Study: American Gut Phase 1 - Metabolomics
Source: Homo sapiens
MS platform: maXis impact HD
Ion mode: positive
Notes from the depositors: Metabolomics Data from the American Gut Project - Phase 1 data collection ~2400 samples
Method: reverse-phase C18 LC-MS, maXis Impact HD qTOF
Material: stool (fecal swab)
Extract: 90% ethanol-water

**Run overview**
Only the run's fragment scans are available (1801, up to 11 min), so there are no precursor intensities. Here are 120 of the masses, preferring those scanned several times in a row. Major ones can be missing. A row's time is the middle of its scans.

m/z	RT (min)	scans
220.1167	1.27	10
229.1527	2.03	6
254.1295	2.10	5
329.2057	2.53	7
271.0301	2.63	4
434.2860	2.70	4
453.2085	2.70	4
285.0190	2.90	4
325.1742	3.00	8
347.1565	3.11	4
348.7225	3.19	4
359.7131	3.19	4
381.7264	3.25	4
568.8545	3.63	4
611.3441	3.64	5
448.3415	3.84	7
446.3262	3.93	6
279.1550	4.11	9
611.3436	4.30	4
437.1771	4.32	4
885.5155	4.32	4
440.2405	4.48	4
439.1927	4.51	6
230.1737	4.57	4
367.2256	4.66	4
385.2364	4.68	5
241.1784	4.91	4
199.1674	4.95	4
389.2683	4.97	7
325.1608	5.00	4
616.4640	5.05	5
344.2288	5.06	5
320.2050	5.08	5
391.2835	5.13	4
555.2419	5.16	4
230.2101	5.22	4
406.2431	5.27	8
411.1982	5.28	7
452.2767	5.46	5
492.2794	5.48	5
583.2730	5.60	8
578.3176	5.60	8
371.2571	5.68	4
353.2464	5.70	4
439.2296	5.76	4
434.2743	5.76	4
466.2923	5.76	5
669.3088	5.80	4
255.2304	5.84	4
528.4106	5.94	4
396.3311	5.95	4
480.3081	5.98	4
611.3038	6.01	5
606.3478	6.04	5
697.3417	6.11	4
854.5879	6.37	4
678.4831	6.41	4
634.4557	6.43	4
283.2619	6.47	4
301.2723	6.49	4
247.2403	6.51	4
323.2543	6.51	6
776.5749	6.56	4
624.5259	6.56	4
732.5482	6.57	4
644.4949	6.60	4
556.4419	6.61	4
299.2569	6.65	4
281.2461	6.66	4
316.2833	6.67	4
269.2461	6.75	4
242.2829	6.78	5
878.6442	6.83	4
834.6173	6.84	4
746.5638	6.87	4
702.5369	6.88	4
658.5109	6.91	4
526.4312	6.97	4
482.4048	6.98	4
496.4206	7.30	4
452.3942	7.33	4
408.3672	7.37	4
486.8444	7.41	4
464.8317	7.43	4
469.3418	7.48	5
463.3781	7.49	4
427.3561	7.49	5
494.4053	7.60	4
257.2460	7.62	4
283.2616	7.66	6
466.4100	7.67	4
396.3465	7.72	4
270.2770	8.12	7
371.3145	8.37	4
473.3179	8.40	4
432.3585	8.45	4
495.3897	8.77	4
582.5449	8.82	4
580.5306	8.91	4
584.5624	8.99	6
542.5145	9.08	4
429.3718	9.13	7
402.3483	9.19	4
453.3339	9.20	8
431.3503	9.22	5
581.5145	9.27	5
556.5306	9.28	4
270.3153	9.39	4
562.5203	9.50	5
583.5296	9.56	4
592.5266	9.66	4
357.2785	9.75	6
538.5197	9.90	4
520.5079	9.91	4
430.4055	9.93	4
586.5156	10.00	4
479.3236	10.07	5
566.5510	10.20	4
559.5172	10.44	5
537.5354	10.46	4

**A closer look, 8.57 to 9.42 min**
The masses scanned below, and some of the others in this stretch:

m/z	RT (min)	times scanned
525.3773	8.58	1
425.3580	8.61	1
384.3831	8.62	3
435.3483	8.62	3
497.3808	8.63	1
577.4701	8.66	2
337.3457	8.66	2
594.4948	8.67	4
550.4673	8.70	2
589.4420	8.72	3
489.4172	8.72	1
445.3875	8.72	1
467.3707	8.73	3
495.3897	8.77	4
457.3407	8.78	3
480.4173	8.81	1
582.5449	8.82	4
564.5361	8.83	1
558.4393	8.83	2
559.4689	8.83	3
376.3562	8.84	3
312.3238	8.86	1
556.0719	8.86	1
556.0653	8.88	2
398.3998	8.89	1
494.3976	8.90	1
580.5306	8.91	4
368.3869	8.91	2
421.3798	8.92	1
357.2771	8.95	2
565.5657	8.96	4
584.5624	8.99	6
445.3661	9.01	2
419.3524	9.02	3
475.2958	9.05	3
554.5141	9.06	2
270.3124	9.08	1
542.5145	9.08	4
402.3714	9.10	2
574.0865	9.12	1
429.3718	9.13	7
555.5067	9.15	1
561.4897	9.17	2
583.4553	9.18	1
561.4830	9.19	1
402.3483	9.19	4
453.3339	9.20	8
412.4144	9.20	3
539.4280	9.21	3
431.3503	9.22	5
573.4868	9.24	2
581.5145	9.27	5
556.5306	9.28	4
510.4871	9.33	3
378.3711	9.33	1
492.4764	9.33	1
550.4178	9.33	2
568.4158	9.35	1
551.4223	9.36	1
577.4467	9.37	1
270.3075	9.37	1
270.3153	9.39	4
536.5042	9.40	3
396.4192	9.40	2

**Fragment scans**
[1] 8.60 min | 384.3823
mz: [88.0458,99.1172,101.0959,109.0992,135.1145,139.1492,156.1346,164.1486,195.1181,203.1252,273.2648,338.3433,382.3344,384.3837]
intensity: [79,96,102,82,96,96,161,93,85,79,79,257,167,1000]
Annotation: Ion formula probably C24H50NO2+.

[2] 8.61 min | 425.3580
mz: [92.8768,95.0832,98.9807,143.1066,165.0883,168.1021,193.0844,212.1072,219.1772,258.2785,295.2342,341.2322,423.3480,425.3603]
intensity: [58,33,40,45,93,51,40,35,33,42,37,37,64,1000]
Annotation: Ion formula probably C26H49O4+. This scan alone may not settle the call.

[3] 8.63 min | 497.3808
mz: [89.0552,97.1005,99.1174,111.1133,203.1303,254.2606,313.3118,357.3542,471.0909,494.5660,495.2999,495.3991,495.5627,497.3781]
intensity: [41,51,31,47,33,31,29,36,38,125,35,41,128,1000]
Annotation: Fragments with one fitting formula: 99.1174 C7H15+, 97.1005 C7H13+. No formula scored well. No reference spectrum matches.

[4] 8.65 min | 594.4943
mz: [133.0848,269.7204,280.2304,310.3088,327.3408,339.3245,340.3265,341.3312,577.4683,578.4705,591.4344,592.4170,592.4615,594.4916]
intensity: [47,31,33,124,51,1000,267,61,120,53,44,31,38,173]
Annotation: C32H68NO8+; most likely C32H64O8 as [M+NH4]+. No structure assigned. Some main peaks are unassigned, so the spectrum may be mixed.

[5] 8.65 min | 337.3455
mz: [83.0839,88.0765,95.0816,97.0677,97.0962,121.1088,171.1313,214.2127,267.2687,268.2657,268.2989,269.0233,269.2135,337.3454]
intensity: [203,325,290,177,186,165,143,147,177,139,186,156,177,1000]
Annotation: Ion formula probably C23H45O+. This scan alone may not settle the call. Some main peaks are unassigned, so the spectrum may be mixed.

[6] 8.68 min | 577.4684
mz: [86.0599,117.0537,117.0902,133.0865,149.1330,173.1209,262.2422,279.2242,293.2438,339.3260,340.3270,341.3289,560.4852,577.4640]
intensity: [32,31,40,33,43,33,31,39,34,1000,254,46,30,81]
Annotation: Comes out with scan 4, and the two masses fit one molecule, C32H64O8, as [M+NH4]+ there and [M+H]+ here. That would make the ion C32H65O8+.
Peak assignments: 339.3260 C22H43O2+ | 577.4640 precursor
Chance of each structure for C32H64O8 [M+H]+: 0.11 CCCCCCCCCCCCCCCCCC(=O)OCCCCOCCOCCOCCOCCOCCO | 0.10 CCCCCCCCCCCCCCCCCCCC(=O)OCCOCCOCCOCCOCCOCCO (in silico) | 0.79 something else

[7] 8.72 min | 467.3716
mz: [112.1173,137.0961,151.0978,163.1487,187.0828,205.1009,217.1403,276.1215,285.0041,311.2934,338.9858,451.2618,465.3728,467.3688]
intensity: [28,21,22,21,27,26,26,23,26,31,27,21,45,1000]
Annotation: Ion formula probably C26H52NaO5+. This ion alone may not settle the call.

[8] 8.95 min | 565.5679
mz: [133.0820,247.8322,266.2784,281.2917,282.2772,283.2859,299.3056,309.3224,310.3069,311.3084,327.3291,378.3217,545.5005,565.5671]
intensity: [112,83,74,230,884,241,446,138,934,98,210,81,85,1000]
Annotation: Likely N-[2-(hexadecanoylamino)ethyl]octadecanamide, CCCCCCCCCCCCCCCCCC(=O)NCCNC(=O)CCCCCCCCCCCCCCC or a close isomer (C36H72N2O2, [M+H]+). This scan alone may not settle the call.
Peak assignments: 281.2917 C18H37N2+ | 282.2772 C18H36NO+ | 299.3056 C18H39N2O+ | 309.3224 C20H41N2+ | 310.3069 C20H40NO+ | 565.5671 precursor

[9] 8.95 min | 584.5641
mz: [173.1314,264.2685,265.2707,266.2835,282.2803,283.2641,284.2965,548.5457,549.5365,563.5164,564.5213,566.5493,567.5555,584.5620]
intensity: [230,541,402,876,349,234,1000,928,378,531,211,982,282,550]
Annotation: Ion formula C36H74NO4+; adduct and structure open. This scan alone may not settle the call.

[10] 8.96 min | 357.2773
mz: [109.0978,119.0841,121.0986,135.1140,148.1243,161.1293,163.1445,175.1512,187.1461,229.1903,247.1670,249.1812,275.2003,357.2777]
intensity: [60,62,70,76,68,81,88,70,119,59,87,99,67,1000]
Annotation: Ion formula probably C24H37O2+.
Peak assignments: 119.0841 C9H11+ | 121.0986 C9H13+ | 135.1140 C10H15+ | 161.1293 C12H17+ | 187.1461 C14H19+ | 229.1903 C17H25+ | 247.1670 C16H23O2+ | 249.1812 C16H25O2+ | 275.2003 C18H27O2+ (C6H10 lost) | 357.2777 precursor

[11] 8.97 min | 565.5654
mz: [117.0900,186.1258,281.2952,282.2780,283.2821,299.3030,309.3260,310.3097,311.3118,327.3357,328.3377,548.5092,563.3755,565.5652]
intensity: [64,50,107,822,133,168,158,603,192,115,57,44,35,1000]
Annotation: Likely N-[2-(hexadecanoylamino)ethyl]octadecanamide, CCCCCCCCCCCCCCCCCC(=O)NCCNC(=O)CCCCCCCCCCCCCCC or a close isomer (C36H72N2O2, [M+H]+).
Peak assignments: 117.0900 C6H13O2+ | 281.2952 C18H37N2+ | 282.2780 C18H36NO+ | 299.3030 C18H39N2O+ | 309.3260 C20H41N2+ | 310.3097 C20H40NO+ | 327.3357 C20H43N2O+ | 565.5652 precursor

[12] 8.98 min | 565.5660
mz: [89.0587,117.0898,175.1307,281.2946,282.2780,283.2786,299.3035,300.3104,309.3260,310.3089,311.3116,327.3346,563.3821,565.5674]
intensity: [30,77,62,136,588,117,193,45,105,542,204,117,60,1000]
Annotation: Likely N-[2-(hexadecanoylamino)ethyl]octadecanamide, CCCCCCCCCCCCCCCCCC(=O)NCCNC(=O)CCCCCCCCCCCCCCC or a close isomer (C36H72N2O2, [M+H]+).
Peak assignments: 117.0898 C6H13O2+ | 281.2946 C18H37N2+ | 282.2780 C18H36NO+ | 299.3035 C18H39N2O+ | 309.3260 C20H41N2+ | 310.3089 C20H40NO+ | 327.3346 C20H43N2O+ | 565.5674 precursor

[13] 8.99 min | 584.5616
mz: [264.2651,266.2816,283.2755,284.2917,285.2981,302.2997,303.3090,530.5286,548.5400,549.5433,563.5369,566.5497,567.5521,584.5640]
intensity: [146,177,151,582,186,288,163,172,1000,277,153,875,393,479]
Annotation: Tentatively the lipid Cer 36:0;O3 (C36H73NO4, [M+H]+).
Peak assignments: 264.2651 C18H34N+ | 266.2816 C18H36N+ | 284.2917 C18H38NO+ | 302.2997 C18H40NO2+ | 530.5286 C36H68NO+ (3 H2O lost) | 548.5400 C36H70NO2+ (2 H2O lost) | 566.5497 C36H72NO3+ (H2O lost)

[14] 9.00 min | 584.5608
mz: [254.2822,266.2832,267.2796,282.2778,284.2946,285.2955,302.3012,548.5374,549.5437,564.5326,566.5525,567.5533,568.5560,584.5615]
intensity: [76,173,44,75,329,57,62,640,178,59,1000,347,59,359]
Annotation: Ion formula C36H74NO4+; adduct and structure open.
Peak assignments: 254.2822 C17H36N+ | 266.2832 C18H36N+ | 282.2778 C18H36NO+ | 284.2946 C18H38NO+ | 302.3012 C18H40NO2+ | 548.5374 C36H70NO2+ (2 H2O lost) | 584.5615 precursor

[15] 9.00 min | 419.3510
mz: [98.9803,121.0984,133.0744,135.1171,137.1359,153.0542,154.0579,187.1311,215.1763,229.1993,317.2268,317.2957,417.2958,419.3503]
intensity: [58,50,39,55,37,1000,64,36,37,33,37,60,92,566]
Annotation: C27H47O3+; most likely C27H46O3 as [M+H]+. No structure assigned. This scan alone may not settle the call.
Peak assignments: 121.0984 C9H13+ | 135.1171 C10H15+ | 153.0542 C8H9O3+ | 419.3503 precursor

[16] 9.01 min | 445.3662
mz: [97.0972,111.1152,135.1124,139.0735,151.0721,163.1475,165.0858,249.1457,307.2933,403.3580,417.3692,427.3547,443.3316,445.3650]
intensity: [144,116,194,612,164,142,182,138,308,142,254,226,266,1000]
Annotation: Ion formula probably C29H49O3+.
Peak assignments: 111.1152 C8H15+ | 139.0735 C8H11O2+ | 151.0721 C9H11O2+ | 163.1475 C12H19+ | 249.1457 C15H21O3+ | 307.2933 C21H39O+ | 417.3692 C28H49O2+ (CO lost) | 427.3547 C29H47O2+ (H2O lost) | 445.3650 precursor

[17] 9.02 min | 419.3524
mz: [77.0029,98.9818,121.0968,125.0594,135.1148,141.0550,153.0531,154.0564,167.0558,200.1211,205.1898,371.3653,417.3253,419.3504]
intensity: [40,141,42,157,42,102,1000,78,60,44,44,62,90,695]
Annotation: C27H47O3+; most likely C27H46O3 as [M+H]+. No structure assigned. This scan alone may not settle the call.
Peak assignments: 125.0594 C7H9O2+ | 135.1148 C10H15+ | 141.0550 C7H9O3+ | 153.0531 C8H9O3+ | 419.3504 precursor

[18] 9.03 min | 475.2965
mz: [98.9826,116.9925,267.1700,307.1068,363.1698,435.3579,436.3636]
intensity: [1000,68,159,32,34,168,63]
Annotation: Ion formula probably C28H44O4P+. This scan alone may not settle the call.
Peak assignments: 98.9826 H4O4P+

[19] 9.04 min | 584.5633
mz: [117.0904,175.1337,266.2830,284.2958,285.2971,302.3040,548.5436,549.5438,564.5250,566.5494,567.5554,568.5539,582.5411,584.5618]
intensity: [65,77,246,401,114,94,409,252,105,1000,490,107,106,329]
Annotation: Tentatively the lipid Cer 36:0;O3 (C36H73NO4, [M+H]+).
Peak assignments: 117.0904 C6H13O2+ | 266.2830 C18H36N+ | 302.3040 C18H40NO2+ | 566.5494 C36H72NO3+ (H2O lost) | 584.5618 precursor

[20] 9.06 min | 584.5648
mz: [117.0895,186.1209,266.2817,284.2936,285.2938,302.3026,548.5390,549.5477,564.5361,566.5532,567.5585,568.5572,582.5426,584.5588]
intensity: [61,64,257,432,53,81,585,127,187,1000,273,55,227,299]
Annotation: Ion formula C36H74NO4+; adduct and structure open.

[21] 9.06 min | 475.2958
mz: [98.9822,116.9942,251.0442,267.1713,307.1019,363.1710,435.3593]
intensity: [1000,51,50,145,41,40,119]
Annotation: Ion formula probably C28H44O4P+. This scan alone may not settle the call.
Peak assignments: 98.9822 H4O4P+ | 363.1710 C20H28O4P+

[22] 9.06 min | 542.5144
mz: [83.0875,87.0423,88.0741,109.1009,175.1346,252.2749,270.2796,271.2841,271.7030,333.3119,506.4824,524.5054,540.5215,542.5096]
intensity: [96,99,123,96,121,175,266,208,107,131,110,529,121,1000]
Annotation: Ion formula C33H68NO4+; adduct and structure open. This scan alone may not settle the call.

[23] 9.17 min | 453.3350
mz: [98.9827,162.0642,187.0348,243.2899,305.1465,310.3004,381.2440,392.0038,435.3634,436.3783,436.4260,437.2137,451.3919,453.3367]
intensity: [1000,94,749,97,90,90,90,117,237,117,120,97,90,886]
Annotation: Ion formula C30H45O3+; adduct and structure open. This scan alone may not settle the call. Some main peaks are unassigned, so the spectrum may be mixed.

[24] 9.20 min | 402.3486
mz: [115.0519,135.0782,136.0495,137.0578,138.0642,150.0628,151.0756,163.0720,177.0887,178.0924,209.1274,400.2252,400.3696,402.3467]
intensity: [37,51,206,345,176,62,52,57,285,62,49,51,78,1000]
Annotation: No formula scored well. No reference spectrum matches.

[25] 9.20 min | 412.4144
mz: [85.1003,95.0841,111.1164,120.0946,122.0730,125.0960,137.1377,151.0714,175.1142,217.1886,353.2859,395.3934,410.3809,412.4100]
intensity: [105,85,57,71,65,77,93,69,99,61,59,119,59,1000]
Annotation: Ion formula probably C26H54NO2+. This scan alone may not settle the call.

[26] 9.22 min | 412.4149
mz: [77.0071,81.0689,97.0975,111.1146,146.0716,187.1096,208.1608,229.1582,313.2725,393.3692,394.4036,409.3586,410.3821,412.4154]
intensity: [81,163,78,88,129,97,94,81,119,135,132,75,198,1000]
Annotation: Ion formula C26H54NO2+; adduct and structure open. This scan alone may not settle the call.

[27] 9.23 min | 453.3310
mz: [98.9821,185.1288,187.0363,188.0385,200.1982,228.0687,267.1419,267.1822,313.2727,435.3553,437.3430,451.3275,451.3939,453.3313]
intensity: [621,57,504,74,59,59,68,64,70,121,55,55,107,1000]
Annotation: Ion formula C30H45O3+; adduct and structure open. This scan alone may not settle the call.

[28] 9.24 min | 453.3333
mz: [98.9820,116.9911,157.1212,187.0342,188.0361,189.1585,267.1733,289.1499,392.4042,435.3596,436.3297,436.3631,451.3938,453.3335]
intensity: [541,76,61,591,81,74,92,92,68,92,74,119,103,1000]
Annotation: Ion formula C30H45O3+; adduct and structure open. This scan alone may not settle the call. Some main peaks are unassigned, so the spectrum may be mixed.

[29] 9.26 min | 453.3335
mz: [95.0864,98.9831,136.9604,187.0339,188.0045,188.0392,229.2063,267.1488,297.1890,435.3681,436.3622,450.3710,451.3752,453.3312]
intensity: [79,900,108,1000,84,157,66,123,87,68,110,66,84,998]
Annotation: Ion formula probably C30H45O3+. This scan alone may not settle the call. Some main peaks are unassigned, so the spectrum may be mixed.

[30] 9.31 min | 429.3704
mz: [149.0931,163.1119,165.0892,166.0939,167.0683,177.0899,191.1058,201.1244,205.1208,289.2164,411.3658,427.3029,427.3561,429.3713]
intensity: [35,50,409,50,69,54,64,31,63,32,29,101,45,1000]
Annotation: Ion formula probably C29H49O2+.
Peak assignments: 149.0931 C10H13O+ | 163.1119 C11H15O+ | 165.0892 C10H13O2+ | 177.0899 C11H13O2+ | 191.1058 C12H15O2+ | 201.1244 C14H17O+ | 205.1208 C13H17O2+ | 289.2164 C19H29O2+ | 429.3713 precursor
Chance of each structure: 0.29 CC(=CCCC(C)CCCC1(C)CCc2c(C)c(O)c(C)c(C)c2O1)CCCC(C)C as [M+H]+ | 0.05 Tocopherylquinone, CC1=C(C)C(=O)C(CCC(C)(O)CCCC(C)CCCC(C)CCCC(C)C)=C(C)C1=O as [M+H-H2O]+ | 0.04 C=C(C)C(CCC(C)CCCC(C)C)CCC1(C)CCc2c(C)c(O)c(C)c(C)c2O1 as [M+H]+ | 0.62 something else

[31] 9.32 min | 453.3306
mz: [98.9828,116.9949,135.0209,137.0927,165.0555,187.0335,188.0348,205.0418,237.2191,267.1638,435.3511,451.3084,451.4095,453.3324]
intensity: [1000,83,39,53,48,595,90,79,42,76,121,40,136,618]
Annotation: Ion formula probably C30H45O3+. This scan alone may not settle the call. Some main peaks are unassigned, so the spectrum may be mixed.

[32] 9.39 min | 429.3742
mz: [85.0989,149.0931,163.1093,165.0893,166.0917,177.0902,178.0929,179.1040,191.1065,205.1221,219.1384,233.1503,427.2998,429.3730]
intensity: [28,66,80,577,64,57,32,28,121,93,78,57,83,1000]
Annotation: Ion formula C29H49O2+; adduct and structure open. This scan alone may not settle the call.
Peak assignments: 85.0989 C6H13+ | 149.0931 C10H13O+ | 163.1093 C11H15O+ | 165.0893 C10H13O2+ | 177.0902 C11H13O2+ | 179.1040 C11H15O2+ | 191.1065 C12H15O2+ | 205.1221 C13H17O2+ | 233.1503 C15H21O2+ | 429.3730 precursor

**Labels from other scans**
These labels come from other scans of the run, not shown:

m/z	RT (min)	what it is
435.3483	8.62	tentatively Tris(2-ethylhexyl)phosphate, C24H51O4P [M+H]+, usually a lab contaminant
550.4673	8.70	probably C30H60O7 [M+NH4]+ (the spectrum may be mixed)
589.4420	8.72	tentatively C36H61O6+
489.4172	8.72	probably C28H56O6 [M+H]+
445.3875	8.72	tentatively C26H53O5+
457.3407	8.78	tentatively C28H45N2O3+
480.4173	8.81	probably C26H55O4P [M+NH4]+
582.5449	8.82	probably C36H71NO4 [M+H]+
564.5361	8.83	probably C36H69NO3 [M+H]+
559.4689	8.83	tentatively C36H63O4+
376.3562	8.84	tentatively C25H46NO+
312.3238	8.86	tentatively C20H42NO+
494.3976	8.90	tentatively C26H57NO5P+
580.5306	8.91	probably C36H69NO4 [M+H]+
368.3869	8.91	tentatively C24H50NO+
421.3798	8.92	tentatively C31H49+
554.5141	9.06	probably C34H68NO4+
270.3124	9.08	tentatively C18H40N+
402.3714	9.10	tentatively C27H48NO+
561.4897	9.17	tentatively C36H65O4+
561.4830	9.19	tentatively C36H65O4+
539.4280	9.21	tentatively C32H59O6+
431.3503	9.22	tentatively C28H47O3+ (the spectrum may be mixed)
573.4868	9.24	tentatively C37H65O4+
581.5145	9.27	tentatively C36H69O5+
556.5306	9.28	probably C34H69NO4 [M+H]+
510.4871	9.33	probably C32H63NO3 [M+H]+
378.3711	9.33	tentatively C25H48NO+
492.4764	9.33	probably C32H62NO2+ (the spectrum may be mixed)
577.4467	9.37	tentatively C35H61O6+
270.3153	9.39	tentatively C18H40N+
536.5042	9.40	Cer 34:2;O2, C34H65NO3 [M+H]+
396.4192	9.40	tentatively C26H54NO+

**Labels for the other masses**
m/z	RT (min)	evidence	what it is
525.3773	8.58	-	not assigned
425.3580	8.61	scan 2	tentatively C26H49O4+
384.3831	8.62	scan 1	tentatively C24H50NO2+
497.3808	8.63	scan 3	not assigned
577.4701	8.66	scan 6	probably C32H64O8 [M+H]+
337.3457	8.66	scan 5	tentatively C23H45O+ (the spectrum may be mixed)
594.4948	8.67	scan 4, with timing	probably [M+NH4]+ of the molecule that gives 577.4701 (C32H64O8)
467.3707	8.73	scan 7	tentatively C26H52NaO5+
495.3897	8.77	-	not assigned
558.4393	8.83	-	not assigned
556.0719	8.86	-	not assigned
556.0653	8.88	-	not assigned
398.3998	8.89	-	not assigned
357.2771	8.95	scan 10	tentatively C24H37O2+
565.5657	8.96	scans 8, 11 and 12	likely N-[2-(hexadecanoylamino)ethyl]octadecanamide or an isomer, C36H72N2O2 [M+H]+, usually a lab contaminant
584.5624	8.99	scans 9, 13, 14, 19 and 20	tentatively Cer 36:0;O3, C36H73NO4 [M+H]+
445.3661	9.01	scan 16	tentatively C29H49O3+
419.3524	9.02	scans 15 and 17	probably C27H46O3 [M+H]+
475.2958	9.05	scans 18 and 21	tentatively C28H44O4P+
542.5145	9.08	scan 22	probably C33H68NO4+
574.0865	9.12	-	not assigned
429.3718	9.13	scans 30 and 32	tentatively C29H49O2+
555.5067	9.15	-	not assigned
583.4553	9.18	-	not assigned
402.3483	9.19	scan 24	not assigned
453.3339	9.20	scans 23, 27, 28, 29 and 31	probably C30H45O3+ (the spectrum may be mixed)
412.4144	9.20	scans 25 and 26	tentatively C26H54NO2+
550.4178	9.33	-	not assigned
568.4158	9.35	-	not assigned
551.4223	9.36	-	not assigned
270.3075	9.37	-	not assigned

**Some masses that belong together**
- At 8.66 min, 2 masses probably come from one molecule, C32H64O8: 577.4701 [M+H]+ and 594.4948 [M+NH4]+.